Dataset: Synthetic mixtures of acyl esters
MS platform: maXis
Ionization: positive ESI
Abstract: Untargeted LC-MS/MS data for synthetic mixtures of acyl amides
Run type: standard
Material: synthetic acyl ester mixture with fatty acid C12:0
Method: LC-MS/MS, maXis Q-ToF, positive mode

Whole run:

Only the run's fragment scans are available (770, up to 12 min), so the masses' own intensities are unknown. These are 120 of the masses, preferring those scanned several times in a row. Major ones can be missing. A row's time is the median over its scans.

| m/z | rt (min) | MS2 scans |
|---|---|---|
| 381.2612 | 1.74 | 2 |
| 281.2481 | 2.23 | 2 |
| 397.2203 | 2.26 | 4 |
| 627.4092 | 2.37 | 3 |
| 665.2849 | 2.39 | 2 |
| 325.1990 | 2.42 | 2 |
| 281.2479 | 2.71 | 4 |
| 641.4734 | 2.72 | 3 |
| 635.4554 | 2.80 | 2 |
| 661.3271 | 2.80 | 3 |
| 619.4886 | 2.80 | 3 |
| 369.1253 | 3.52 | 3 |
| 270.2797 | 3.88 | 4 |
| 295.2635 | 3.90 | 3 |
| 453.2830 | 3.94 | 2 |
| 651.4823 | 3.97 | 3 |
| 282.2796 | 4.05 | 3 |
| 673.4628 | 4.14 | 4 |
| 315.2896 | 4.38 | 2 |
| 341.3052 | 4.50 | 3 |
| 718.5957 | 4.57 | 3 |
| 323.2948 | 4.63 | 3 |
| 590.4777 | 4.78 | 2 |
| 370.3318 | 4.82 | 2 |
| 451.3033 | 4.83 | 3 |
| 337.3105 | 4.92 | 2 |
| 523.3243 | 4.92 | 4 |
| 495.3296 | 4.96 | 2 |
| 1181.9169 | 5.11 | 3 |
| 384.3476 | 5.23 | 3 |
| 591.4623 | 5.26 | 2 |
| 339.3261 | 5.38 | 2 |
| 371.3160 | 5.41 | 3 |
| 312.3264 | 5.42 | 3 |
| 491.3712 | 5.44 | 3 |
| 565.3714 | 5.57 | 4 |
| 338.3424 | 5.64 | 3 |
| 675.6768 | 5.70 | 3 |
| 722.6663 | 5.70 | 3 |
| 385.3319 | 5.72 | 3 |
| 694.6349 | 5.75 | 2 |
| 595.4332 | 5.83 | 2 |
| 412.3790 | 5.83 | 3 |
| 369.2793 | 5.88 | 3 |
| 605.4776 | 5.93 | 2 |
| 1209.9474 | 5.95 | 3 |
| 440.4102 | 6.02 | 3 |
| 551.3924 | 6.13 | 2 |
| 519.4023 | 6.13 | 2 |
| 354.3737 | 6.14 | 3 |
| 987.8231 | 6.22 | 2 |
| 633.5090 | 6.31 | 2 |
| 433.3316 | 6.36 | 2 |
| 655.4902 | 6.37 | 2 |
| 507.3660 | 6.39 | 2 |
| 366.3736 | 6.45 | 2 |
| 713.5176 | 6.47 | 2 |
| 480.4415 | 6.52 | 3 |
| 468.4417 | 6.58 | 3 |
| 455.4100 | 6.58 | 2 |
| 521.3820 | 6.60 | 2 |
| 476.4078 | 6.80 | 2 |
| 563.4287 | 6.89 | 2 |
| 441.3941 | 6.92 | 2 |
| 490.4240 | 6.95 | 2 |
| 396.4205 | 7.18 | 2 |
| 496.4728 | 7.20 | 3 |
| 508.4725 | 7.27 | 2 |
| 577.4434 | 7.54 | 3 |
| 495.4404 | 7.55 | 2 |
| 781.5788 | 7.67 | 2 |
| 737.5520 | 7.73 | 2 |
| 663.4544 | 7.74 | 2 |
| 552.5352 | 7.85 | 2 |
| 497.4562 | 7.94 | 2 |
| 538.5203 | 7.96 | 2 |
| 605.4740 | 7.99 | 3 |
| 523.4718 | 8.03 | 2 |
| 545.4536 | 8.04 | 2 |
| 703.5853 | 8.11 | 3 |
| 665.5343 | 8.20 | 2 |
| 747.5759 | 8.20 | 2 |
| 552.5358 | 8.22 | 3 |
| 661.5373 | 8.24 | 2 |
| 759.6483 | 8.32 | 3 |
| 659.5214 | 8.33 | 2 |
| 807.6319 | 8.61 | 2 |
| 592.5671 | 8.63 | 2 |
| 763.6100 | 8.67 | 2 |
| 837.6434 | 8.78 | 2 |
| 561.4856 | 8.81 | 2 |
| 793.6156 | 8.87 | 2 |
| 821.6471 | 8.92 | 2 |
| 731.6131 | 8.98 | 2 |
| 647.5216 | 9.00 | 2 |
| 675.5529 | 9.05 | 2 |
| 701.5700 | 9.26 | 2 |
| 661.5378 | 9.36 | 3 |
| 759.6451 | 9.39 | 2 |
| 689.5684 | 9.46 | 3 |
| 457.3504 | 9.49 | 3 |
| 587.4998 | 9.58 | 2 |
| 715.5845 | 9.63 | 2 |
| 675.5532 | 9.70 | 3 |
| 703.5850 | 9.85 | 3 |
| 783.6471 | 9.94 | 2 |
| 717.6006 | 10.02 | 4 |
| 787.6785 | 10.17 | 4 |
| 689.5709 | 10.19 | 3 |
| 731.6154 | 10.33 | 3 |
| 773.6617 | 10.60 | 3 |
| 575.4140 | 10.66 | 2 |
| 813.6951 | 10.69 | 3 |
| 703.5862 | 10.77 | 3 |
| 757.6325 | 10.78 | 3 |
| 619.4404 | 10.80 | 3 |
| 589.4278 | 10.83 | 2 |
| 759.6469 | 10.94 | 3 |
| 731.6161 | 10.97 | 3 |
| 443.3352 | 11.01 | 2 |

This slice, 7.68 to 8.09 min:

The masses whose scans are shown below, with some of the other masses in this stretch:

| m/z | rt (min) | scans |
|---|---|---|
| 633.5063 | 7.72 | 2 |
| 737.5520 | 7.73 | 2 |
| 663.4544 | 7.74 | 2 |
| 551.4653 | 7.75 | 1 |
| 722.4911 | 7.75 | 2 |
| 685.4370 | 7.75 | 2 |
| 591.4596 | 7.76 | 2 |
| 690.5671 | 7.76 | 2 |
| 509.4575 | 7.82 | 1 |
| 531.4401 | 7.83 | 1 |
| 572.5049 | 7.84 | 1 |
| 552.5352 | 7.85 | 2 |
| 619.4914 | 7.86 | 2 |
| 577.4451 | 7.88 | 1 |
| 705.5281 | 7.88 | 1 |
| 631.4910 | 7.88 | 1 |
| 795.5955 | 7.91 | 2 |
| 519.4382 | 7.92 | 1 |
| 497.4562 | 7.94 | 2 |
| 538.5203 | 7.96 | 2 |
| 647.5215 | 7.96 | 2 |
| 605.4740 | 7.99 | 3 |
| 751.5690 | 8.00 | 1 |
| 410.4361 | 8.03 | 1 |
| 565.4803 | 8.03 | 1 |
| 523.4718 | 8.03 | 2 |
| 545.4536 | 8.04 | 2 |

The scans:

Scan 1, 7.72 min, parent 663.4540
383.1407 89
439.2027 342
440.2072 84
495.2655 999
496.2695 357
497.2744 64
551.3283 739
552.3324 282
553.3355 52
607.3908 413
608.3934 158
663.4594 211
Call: Putatively Tris(2,4-di-tert-butylphenyl)phosphate (C42H63O4P, [M+H]+): CC(C)(C)c1ccc(OP(=O)(Oc2ccc(C(C)(C)C)cc2C(C)(C)C)Oc2ccc(C(C)(C)C)cc2C(C)(C)C)c(C(C)(C)C)c1.
Annotated peaks:
383.1407: C22H24O4P+
439.2027: C26H32O4P+
495.2655: C30H40O4P+
551.3283: C34H48O4P+
607.3908: C38H56O4P+ (loss of C4H8)
663.4594: C42H64O4P+ (precursor)

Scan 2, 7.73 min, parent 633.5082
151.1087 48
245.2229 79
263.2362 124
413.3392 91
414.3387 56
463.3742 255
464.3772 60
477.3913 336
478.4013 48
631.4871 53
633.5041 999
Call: Ion formula probably C37H70NaO6+. A better scan would help confirm this.
Annotated peaks:
151.1087: C8H16NaO+
263.2362: C18H31O+
413.3392: C26H46NaO2+
463.3742: C27H52NaO4+
477.3913: C28H54NaO4+
478.4013: C30H54O4+•
633.5041: C37H70NaO6+ (precursor)

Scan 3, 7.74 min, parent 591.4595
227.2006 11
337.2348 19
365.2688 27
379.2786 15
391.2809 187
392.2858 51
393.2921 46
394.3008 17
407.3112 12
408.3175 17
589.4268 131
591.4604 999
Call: Ion formula probably C34H64NaO6+. A better scan would help confirm this.

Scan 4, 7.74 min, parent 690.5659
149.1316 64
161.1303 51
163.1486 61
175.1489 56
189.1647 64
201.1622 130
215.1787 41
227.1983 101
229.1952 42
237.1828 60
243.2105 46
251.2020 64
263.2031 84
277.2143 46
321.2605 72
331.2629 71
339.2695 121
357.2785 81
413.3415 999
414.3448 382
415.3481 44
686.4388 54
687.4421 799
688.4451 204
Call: C42H76NO6+; most likely C42H72O6 as [M+NH4]+. No structure assigned.

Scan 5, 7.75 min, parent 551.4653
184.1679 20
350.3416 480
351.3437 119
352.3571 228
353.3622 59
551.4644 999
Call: Unassigned.

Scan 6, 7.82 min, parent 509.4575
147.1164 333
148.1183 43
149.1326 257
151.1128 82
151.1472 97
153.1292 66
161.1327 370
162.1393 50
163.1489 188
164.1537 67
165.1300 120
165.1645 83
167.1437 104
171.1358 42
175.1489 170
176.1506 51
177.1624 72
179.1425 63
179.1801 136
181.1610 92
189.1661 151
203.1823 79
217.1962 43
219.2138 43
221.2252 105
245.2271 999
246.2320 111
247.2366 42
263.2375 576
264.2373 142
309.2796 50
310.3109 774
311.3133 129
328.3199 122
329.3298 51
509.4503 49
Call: Ion formula C32H61O4+; adduct and structure open. Class: Fatty Acyls.
Annotated peaks:
147.1164: C11H15+
149.1326: C11H17+
151.1472: C11H19+
161.1327: C12H17+
163.1489: C12H19+
165.1645: C12H21+
167.1437: C11H19O+
175.1489: C13H19+
179.1425: C12H19O+
179.1801: C13H23+
245.2271: C18H29+
263.2375: C18H31O+
309.2796: C20H37O2+

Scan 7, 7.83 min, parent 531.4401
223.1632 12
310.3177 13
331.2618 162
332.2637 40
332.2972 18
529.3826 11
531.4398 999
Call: Ion formula probably C32H60NaO4+. A better scan would help confirm this.
Annotated peaks:
331.2618: C20H36NaO2+
531.4398: C32H60NaO4+ (precursor)
Possible structures for C32H60O4 [M+Na]+ (probability):
10-undecanoyloxyhenicos-11-enoic acid, CCCCCCCCCC=CC(CCCCCCCCC(=O)O)OC(=O)CCCCCCCCCC, p=0.29
none of these, p=0.71

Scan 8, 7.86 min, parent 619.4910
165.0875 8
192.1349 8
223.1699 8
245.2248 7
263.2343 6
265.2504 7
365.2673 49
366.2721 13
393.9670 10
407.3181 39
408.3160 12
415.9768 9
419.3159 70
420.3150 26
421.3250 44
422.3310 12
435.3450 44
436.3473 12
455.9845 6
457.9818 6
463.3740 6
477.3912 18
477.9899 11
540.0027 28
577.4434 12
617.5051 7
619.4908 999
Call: Ion formula probably C36H68NaO6+.

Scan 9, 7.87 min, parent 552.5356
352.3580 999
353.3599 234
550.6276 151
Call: Ion formula probably C35H70NO3+.
Annotated peaks:
352.3580: C23H46NO+

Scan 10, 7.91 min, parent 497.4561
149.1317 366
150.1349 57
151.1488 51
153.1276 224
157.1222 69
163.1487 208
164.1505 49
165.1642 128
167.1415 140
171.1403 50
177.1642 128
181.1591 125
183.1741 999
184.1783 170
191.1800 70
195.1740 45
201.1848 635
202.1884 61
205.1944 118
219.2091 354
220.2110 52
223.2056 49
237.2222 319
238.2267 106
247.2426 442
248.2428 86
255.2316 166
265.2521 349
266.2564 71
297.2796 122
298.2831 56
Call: Ion formula C31H61O4+; adduct and structure open. Class: Fatty Acyls.
Annotated peaks:
149.1317: C11H17+
151.1488: C11H19+
153.1276: C10H17O+
157.1222: C9H17O2+
163.1487: C12H19+
165.1642: C12H21+
177.1642: C13H21+
181.1591: C12H21O+
183.1741: C12H23O+
191.1800: C14H23+
195.1740: C13H23O+
201.1848: C12H25O2+
205.1944: C15H25+
223.2056: C15H27O+
237.2222: C16H29O+
247.2426: C18H31+
255.2316: C16H31O2+
265.2521: C18H33O+
297.2796: C19H37O2+

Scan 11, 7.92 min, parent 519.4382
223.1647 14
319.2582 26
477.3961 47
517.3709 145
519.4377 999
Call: Ion formula C31H60NaO4+; adduct and structure open. This ion alone may not settle the call.

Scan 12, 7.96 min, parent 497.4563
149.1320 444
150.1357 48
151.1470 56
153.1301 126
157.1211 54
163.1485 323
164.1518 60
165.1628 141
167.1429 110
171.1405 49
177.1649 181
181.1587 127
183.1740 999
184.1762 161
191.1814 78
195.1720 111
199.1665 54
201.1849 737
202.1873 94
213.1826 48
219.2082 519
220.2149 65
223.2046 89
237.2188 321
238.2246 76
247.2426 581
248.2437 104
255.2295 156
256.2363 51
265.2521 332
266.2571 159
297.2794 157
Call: Ion formula C31H61O4+; adduct and structure open.
Annotated peaks:
149.1320: C11H17+
163.1485: C12H19+
165.1628: C12H21+
167.1429: C11H19O+
181.1587: C12H21O+
183.1740: C12H23O+
201.1849: C12H25O2+
247.2426: C18H31+
265.2521: C18H33O+
297.2794: C19H37O2+

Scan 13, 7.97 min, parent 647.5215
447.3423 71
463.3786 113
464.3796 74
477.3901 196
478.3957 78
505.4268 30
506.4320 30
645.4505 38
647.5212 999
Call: Ion formula probably C38H72NaO6+. A better scan would help confirm this.
Annotated peaks:
463.3786: C29H51O4+
477.3901: C28H54NaO4+
505.4268: C32H57O4+
647.5212: C38H72NaO6+ (precursor)

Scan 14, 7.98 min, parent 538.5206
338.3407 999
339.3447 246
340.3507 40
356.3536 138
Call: C34H68NO3+; most likely C34H67NO3 as [M+H]+. No structure assigned.
Annotated peaks:
338.3407: C22H44NO+
356.3536: C22H46NO2+

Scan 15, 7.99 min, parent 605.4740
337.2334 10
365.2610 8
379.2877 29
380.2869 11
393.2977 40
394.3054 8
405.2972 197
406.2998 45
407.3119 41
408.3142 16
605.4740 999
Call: Ion formula probably C35H66NaO6+. A better scan would help confirm this.
Annotated peaks:
393.2977: C22H42NaO4+
405.2972: C23H42NaO4+
407.3119: C23H44NaO4+
605.4740: C35H66NaO6+ (precursor)

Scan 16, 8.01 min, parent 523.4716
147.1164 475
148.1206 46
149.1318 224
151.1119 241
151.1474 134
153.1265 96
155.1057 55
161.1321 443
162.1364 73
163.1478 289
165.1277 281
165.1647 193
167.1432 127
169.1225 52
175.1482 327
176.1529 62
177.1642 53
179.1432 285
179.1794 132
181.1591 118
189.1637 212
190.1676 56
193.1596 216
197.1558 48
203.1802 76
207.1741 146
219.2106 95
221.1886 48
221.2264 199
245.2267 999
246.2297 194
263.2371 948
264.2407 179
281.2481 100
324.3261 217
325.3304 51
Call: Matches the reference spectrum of Ricinoleic acid-C15:0. Formula C33H62O4, ion [M+H]+, structure CCCCCCCCCCCCCCC(=O)OC(CC=CCCCCCCCC(=O)O)CCCCCC. The spectrum does not place double bonds or branches.
Annotated peaks:
147.1164: C11H15+
149.1318: C11H17+
151.1119: C10H15O+
151.1474: C11H19+
153.1265: C10H17O+
161.1321: C12H17+
163.1478: C12H19+
165.1277: C11H17O+
165.1647: C12H21+
167.1432: C11H19O+
169.1225: C10H17O2+
175.1482: C13H19+
177.1642: C13H21+
179.1432: C12H19O+
179.1794: C13H23+
181.1591: C12H21O+
189.1637: C14H21+
193.1596: C13H21O+
203.1802: C15H23+
207.1741: C14H23O+
219.2106: C16H27+
221.2264: C16H29+
245.2267: C18H29+
263.2371: C18H31O+

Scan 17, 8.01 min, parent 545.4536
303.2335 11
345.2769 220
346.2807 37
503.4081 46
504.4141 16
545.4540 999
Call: Comes out with scan 16, and together they fit one molecule, C33H62O4, as [M+H]+ there and [M+Na]+ here. So this ion is probably C33H62NaO4+.
Annotated peaks:
345.2769: C21H38NaO2+
503.4081: C30H56NaO4+ (loss of C3H6)
545.4540: C33H62NaO4+ (precursor)

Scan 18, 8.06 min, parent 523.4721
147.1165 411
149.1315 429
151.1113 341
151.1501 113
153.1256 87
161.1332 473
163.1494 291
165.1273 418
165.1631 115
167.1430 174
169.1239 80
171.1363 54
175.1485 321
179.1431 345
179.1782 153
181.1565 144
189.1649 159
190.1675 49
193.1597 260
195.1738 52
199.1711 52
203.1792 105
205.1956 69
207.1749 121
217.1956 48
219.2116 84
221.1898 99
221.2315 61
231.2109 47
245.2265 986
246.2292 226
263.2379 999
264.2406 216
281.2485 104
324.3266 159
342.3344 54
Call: Ion formula C33H63O4+; adduct and structure open.
Annotated peaks:
147.1165: C11H15+
151.1113: C10H15O+
161.1332: C12H17+
165.1273: C11H17O+
165.1631: C12H21+
167.1430: C11H19O+
175.1485: C13H19+
179.1431: C12H19O+
193.1597: C13H21O+
195.1738: C13H23O+
203.1792: C15H23+
205.1956: C15H25+
207.1749: C14H23O+
217.1956: C16H25+
219.2116: C16H27+
221.1898: C15H25O+
231.2109: C17H27+
245.2265: C18H29+
263.2379: C18H31O+
281.2485: C18H33O2+

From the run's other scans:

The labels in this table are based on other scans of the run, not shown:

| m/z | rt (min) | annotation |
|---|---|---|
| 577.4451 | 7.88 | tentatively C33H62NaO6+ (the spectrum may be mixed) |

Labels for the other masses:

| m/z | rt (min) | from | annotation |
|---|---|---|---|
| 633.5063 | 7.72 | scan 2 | tentatively C37H70NaO6+ |
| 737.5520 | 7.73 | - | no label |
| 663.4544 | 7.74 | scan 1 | putatively Tris(2,4-di-tert-butylphenyl)phosphate, C42H63O4P [M+H]+, usually a lab contaminant |
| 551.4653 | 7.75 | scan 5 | no label |
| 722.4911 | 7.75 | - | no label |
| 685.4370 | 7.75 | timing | probably [M+Na]+ of the molecule that gives 663.4544 (putatively Tris(2,4-di-tert-butylphenyl)phosphate), usually a lab contaminant |
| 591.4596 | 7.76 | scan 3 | tentatively C34H64NaO6+ |
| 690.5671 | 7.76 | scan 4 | probably C42H72O6 [M+NH4]+ |
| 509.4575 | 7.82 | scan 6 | C32H61O4+ |
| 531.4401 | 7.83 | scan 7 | tentatively C32H60NaO4+ |
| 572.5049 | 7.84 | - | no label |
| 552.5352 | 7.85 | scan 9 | tentatively C35H70NO3+ |
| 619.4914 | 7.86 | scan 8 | tentatively C36H68NaO6+ |
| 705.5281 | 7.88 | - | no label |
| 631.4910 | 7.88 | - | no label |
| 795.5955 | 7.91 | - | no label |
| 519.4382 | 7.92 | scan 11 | probably C31H60NaO4+ |
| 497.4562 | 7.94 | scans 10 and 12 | C31H61O4+ |
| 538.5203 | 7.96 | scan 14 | probably C34H67NO3 [M+H]+ |
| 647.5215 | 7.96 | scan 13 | tentatively C38H72NaO6+ |
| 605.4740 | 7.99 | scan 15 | tentatively C35H66NaO6+ |
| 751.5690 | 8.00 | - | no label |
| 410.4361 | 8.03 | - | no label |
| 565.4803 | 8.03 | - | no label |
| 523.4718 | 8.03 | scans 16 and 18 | putatively Ricinoleic acid-C15:0 or an isomer, C33H62O4 [M+H]+ |
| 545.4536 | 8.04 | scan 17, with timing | probably [M+Na]+ of the molecule that gives 523.4718 (putatively Ricinoleic acid-C15:0 or an isomer) |

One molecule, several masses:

- At 7.74 min, 2 masses probably come from one molecule, putatively Tris(2,4-di-tert-butylphenyl)phosphate (C42H63O4P), usually a lab contaminant: 663.4544 [M+H]+ and 685.4370 [M+Na]+.
- At 8.03 min, 2 masses probably come from one molecule, putatively Ricinoleic acid-C15:0 or an isomer (C33H62O4): 523.4718 [M+H]+ and 545.4536 [M+Na]+.